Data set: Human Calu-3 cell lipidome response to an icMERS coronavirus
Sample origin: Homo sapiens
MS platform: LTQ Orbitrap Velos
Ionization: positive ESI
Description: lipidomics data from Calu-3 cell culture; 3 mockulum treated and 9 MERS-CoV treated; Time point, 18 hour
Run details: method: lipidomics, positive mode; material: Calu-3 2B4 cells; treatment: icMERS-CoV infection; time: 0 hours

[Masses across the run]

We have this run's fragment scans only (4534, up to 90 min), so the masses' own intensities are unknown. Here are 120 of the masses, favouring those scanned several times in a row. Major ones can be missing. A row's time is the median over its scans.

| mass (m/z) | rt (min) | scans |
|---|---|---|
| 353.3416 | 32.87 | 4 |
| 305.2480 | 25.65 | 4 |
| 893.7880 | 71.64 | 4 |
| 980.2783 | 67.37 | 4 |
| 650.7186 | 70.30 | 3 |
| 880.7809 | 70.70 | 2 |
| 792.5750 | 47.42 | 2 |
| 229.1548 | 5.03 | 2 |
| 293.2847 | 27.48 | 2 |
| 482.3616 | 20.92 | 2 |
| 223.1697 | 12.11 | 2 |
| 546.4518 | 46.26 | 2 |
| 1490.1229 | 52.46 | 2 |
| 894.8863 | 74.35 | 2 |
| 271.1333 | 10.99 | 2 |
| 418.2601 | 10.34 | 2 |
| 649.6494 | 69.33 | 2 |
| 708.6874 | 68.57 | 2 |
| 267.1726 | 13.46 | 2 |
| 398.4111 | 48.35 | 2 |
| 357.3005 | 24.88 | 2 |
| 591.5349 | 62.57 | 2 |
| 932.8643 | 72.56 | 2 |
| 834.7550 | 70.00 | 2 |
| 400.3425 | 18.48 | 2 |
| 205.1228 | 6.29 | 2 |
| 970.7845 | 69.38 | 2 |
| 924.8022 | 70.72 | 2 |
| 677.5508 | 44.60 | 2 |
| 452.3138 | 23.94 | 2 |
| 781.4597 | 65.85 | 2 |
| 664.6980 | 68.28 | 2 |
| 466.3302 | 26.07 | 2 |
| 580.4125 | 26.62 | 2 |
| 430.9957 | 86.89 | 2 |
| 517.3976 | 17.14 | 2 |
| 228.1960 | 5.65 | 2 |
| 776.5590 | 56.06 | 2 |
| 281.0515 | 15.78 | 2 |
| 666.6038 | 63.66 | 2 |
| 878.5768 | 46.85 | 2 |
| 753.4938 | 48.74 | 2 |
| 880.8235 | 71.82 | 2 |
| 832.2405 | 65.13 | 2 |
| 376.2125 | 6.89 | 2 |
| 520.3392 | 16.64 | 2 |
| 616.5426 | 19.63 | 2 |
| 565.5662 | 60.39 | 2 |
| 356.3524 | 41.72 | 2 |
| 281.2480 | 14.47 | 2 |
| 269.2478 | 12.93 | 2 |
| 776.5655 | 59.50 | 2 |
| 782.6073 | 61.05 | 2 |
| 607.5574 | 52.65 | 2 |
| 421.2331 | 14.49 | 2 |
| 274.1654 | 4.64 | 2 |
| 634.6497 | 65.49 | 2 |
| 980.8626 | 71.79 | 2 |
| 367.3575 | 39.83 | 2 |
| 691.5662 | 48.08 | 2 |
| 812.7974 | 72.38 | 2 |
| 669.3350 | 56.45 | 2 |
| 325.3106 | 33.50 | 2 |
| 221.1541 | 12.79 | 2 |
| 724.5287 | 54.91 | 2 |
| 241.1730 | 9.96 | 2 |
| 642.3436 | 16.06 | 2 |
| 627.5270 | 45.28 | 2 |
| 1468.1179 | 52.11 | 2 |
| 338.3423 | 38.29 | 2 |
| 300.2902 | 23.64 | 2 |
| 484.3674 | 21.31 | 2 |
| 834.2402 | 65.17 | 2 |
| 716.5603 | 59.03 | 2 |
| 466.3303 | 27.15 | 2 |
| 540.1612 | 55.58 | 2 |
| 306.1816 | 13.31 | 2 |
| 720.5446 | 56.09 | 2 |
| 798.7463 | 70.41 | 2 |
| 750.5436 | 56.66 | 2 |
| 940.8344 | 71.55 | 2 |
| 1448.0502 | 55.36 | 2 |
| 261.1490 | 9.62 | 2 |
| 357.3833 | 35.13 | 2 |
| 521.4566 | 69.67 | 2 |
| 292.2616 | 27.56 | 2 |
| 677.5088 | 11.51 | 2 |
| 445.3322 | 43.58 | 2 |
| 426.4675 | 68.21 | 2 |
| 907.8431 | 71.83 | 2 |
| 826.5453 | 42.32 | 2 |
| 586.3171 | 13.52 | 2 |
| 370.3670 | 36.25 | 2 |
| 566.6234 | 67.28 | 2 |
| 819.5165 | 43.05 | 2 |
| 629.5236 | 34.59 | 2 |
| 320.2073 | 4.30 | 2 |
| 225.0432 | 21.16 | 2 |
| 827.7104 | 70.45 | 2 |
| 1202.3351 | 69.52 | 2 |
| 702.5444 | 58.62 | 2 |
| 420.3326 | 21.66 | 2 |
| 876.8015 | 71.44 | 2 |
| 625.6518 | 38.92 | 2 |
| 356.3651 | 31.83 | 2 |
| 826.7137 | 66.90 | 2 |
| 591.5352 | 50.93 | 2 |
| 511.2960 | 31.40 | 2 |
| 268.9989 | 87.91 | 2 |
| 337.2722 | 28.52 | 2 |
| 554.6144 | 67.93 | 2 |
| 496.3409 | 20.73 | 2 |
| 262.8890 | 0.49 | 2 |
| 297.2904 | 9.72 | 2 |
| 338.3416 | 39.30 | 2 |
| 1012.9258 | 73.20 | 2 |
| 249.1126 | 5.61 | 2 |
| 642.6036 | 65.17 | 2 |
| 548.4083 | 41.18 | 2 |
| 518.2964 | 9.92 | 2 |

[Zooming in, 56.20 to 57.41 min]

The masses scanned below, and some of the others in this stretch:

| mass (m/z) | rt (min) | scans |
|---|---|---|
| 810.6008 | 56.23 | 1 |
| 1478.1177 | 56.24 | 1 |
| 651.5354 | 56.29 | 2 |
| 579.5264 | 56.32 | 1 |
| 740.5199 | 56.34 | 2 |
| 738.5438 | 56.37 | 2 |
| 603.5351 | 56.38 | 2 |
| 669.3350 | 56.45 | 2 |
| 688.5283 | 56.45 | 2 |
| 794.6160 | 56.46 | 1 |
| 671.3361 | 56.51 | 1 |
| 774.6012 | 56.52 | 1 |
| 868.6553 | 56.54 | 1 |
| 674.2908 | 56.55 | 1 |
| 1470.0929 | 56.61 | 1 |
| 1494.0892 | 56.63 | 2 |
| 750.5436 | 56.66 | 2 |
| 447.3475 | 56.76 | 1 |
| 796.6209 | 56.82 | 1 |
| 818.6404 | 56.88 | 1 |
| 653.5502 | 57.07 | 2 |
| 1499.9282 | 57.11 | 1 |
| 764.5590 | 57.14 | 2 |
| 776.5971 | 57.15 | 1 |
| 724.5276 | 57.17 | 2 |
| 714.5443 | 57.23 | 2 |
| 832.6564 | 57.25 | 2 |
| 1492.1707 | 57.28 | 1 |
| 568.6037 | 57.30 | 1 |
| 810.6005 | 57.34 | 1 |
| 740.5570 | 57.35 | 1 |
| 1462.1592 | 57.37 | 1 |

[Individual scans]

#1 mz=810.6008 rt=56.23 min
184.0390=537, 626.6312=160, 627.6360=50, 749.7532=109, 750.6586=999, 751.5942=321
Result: Best ion formula, uncertain: C46H85NO8P+. Much of the strong signal is not assigned to this ion.

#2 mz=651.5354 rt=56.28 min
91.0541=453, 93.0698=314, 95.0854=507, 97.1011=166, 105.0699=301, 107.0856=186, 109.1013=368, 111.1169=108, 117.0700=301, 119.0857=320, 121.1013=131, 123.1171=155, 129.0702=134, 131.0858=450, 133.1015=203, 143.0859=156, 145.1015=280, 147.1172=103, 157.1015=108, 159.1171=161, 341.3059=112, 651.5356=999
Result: C43H71O4+; most likely C43H72O5 as [M+H-H2O]+. No structure assigned. Estimated probability 0.95. Likely class: Glycerolipids.
Peak assignments:
651.5356 C43H71O4+ (precursor)
341.3059 C21H41O3+
159.1171 C12H15+
157.1015 C12H13+
147.1172 C11H15+
145.1015 C11H13+
143.0859 C11H11+
133.1015 C10H13+
131.0858 C10H11+
129.0702 C10H9+
123.1171 C9H15+
121.1013 C9H13+
119.0857 C9H11+
117.0700 C9H9+
111.1169 C8H15+
109.1013 C8H13+
107.0856 C8H11+
105.0699 C8H9+
97.1011 C7H13+
95.0854 C7H11+
93.0698 C7H9+
91.0541 C7H7+

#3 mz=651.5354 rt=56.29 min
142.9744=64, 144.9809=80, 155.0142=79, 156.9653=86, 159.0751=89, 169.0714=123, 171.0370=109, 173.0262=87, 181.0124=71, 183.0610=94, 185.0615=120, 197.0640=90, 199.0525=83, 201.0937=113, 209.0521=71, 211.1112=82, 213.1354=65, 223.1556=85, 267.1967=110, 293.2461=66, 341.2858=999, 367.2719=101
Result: C43H71O4+; most likely C43H72O5 as [M+H-H2O]+. No structure assigned. Estimated probability 0.88. Likely class: Glycerolipids. A better scan would help confirm this.
Peak assignments:
341.2858 C24H37O+
267.1967 C16H27O3+
211.1112 C15H15O+

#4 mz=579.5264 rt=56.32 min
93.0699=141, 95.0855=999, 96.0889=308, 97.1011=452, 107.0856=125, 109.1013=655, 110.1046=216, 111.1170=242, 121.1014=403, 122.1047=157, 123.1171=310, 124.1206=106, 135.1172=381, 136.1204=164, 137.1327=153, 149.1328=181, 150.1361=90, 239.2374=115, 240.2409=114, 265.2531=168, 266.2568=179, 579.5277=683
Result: Fragments with one fitting formula: 149.1328 C11H17+, 137.1327 C10H17+, 135.1172 C10H15+, 123.1171 C9H15+, 121.1014 C9H13+, 111.1170 C8H15+, 109.1013 C8H13+, 107.0856 C8H11+, 97.1011 C7H13+, 95.0855 C7H11+, 93.0699 C7H9+. No formula scored well. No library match.

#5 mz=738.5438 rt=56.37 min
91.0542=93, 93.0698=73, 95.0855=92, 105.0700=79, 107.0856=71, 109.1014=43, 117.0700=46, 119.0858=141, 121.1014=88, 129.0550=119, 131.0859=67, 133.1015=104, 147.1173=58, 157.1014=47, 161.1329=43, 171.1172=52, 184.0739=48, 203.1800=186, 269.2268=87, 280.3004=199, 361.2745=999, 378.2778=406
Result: The ion is C42H77NO7P+. Estimated probability 1.00. Likely class: Glycerophospholipids.
Peak assignments:
378.2778 C19H41NO4P+
361.2745 C23H37O3+
280.3004 C19H38N+
269.2268 C20H29+
203.1800 C15H23+
184.0739 C5H15NO4P+
171.1172 C13H15+
161.1329 C12H17+
157.1014 C12H13+
147.1173 C11H15+
133.1015 C10H13+
131.0859 C10H11+
129.0550 C6H9O3+
121.1014 C9H13+
119.0858 C9H11+
117.0700 C9H9+
109.1014 C8H13+
107.0856 C8H11+
105.0700 C8H9+
95.0855 C7H11+
93.0698 C7H9+
91.0542 C7H7+

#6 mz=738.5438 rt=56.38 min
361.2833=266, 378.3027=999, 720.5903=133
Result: The ion is C42H77NO7P+. A better scan would help confirm this.

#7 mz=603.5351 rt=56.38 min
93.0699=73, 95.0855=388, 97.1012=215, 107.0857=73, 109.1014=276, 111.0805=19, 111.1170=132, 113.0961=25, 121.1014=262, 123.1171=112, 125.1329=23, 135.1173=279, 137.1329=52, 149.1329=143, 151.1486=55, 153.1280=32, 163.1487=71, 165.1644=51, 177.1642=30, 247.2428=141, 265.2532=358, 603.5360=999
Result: The ion is C39H71O4+. Estimated probability 1.00. Likely class: Glycerolipids.
Peak assignments:
603.5360 C39H71O4+ (precursor)
265.2532 C18H33O+
247.2428 C18H31+
177.1642 C13H21+
165.1644 C12H21+
163.1487 C12H19+
153.1280 C10H17O+
151.1486 C11H19+
149.1329 C11H17+
137.1329 C10H17+
135.1173 C10H15+
125.1329 C9H17+
123.1171 C9H15+
121.1014 C9H13+
113.0961 C7H13O+
111.1170 C8H15+
111.0805 C7H11O+
109.1014 C8H13+
107.0857 C8H11+
97.1012 C7H13+
95.0855 C7H11+
93.0699 C7H9+

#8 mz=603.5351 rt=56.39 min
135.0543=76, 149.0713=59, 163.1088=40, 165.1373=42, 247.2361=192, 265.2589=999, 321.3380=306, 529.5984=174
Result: The ion is C39H71O4+. A better scan would help confirm this. Much of the strong signal is not assigned to this ion.

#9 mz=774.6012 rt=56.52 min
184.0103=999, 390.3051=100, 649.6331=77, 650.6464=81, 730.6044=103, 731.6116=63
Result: Best ion formula, uncertain: C43H85NO8P+. A better scan would help confirm this.

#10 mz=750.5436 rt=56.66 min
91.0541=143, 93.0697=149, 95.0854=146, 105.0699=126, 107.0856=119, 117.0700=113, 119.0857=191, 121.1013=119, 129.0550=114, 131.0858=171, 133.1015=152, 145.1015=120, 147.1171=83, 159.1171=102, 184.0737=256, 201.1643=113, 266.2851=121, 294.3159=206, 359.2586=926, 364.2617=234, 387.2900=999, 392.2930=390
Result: The ion is C43H77NO7P+. Estimated probability 1.00. Likely class: Glycerophospholipids.
Peak assignments:
392.2930 C20H43NO4P+
387.2900 C25H39O3+
364.2617 C18H39NO4P+
359.2586 C23H35O3+
294.3159 C20H40N+
266.2851 C18H36N+
201.1643 C15H21+
184.0737 C5H15NO4P+
159.1171 C12H15+
147.1171 C11H15+
145.1015 C11H13+
133.1015 C10H13+
131.0858 C10H11+
129.0550 C6H9O3+
121.1013 C9H13+
119.0857 C9H11+
117.0700 C9H9+
107.0856 C8H11+
105.0699 C8H9+
95.0854 C7H11+
93.0697 C7H9+
91.0541 C7H7+

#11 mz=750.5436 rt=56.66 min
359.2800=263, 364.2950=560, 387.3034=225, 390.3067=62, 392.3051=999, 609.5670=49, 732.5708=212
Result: The ion is C43H77NO7P+. Estimated probability 0.98. Likely class: Glycerophospholipids. A better scan would help confirm this.
Peak assignments:
387.3034 C22H44O3P+

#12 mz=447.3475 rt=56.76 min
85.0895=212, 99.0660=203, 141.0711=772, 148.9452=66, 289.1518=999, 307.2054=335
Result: Best ion formula, uncertain: C28H47O4+. A better scan would help confirm this. Much of the strong signal is not assigned to this ion.

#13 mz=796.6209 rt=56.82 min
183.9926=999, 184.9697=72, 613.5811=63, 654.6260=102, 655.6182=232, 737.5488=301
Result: Best ion formula, uncertain: C46H87NO7P+. A better scan would help confirm this. Estimated probability 0.71.
Peak assignments:
737.5488 C43H78O7P+ (C3H9N lost)
655.6182 C41H84O3P+
183.9926 C7H5O4P+•

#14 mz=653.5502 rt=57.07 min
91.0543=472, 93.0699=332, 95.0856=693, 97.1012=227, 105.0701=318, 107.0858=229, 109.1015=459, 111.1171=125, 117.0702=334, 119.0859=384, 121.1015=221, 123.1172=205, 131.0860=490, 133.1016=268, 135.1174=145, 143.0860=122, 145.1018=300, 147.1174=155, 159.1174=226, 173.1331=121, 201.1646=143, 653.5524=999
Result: The ion is C43H73O4+. Estimated probability 0.98. Likely class: Glycerolipids.
Peak assignments:
653.5524 C43H73O4+ (precursor)
201.1646 C15H21+
173.1331 C13H17+
159.1174 C12H15+
147.1174 C11H15+
145.1018 C11H13+
143.0860 C11H11+
135.1174 C10H15+
133.1016 C10H13+
131.0860 C10H11+
123.1172 C9H15+
121.1015 C9H13+
119.0859 C9H11+
117.0702 C9H9+
111.1171 C8H15+
109.1015 C8H13+
107.0858 C8H11+
105.0701 C8H9+
97.1012 C7H13+
95.0856 C7H11+
93.0699 C7H9+
91.0543 C7H7+

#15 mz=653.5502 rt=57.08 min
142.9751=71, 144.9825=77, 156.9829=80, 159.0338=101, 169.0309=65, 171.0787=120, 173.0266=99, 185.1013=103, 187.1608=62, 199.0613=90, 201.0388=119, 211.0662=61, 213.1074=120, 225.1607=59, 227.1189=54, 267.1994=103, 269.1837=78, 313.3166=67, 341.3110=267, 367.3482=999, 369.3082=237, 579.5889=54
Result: The ion is C43H73O4+. A better scan would help confirm this. Much of the strong signal is not assigned to this ion.

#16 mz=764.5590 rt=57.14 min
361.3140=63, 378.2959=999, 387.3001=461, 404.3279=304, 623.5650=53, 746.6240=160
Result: The ion is C44H79NO7P+. A better scan would help confirm this.

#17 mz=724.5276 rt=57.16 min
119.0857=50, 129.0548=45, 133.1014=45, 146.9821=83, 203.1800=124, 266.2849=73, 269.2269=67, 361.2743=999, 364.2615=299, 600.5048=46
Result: The ion is C41H75NO7P+. Estimated probability 1.00. Likely class: Glycerophospholipids.
Peak assignments:
364.2615 C18H39NO4P+
361.2743 C23H37O3+
269.2269 C20H29+
266.2849 C18H36N+
203.1800 C15H23+
133.1014 C10H13+
129.0548 C6H9O3+
119.0857 C9H11+

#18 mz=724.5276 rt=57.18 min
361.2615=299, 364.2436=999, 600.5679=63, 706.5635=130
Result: The ion is C41H75NO7P+. A better scan would help confirm this.

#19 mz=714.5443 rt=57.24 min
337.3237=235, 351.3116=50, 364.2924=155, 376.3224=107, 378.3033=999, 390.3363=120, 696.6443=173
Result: The ion is C40H77NO7P+. A better scan would help confirm this.

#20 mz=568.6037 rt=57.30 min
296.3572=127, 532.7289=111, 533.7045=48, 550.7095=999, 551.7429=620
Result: Best ion formula, uncertain: C37H78NO2+.

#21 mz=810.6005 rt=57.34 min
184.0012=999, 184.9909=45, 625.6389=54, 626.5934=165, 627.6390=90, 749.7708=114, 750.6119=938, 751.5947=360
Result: A weak lead: PC 38:4, C46H84NO8P, [M+H]+.

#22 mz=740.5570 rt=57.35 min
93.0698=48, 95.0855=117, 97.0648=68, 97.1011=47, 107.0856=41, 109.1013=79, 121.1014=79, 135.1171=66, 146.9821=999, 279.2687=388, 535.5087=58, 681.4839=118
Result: C40H80NNaO7P+; most likely C40H80NO7P as [M+Na]+. No structure assigned. Estimated probability 0.86. Likely class: Glycerophospholipids.
Peak assignments:
681.4839 C37H71NaO7P+ (C3H9N lost)
279.2687 C19H35O+
146.9821 C2H5NaO4P+
135.1171 C10H15+
121.1014 C9H13+
109.1013 C8H13+
107.0856 C8H11+
97.1011 C7H13+
97.0648 C6H9O+
95.0855 C7H11+
93.0698 C7H9+

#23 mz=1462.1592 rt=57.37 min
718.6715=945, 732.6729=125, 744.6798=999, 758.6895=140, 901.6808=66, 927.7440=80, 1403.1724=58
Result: Best ion formula, uncertain: C80H164N2NaO14P2+. Another ion of the same compound would help confirm this. Much of the strong signal is not assigned to this ion.

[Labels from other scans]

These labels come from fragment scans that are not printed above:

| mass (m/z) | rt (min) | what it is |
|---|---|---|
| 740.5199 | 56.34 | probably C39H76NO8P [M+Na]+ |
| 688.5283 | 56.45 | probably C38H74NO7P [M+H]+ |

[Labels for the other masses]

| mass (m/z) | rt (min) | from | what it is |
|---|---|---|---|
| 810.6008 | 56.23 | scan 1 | tentatively C46H85NO8P+ (the spectrum may be mixed) |
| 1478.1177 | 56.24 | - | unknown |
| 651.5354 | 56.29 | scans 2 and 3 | probably C43H72O5 [M+H-H2O]+ |
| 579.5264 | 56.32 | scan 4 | unknown |
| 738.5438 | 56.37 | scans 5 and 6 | C42H77NO7P+ |
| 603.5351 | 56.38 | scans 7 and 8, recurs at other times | C39H71O4+ (perhaps background, or a peak's tail) |
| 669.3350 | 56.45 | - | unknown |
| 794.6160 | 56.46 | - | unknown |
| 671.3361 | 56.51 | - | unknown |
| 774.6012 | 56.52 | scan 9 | tentatively C43H85NO8P+ |
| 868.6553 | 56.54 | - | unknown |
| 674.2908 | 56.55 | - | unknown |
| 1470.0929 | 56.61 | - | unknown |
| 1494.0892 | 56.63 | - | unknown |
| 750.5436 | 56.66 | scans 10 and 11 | C43H77NO7P+ |
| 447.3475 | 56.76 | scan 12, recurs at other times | tentatively C28H47O4+ (the spectrum may be mixed) (perhaps background, or a peak's tail) |
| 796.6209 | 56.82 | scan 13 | tentatively C46H87NO7P+ |
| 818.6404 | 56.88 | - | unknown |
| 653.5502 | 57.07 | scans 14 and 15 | C43H73O4+ |
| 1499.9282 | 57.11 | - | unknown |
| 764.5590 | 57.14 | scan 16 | probably C44H79NO7P+ |
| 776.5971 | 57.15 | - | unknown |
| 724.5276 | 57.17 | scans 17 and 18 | C41H75NO7P+ |
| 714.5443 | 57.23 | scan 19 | probably C40H77NO7P+ |
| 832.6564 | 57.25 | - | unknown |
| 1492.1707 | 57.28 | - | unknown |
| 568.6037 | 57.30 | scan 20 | tentatively C37H78NO2+ |
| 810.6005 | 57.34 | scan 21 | tentatively PC 38:4, C46H84NO8P [M+H]+ |
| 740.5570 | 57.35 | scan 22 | probably C40H80NO7P [M+Na]+ |
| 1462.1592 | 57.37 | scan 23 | tentatively C80H164N2NaO14P2+ (the spectrum may be mixed) |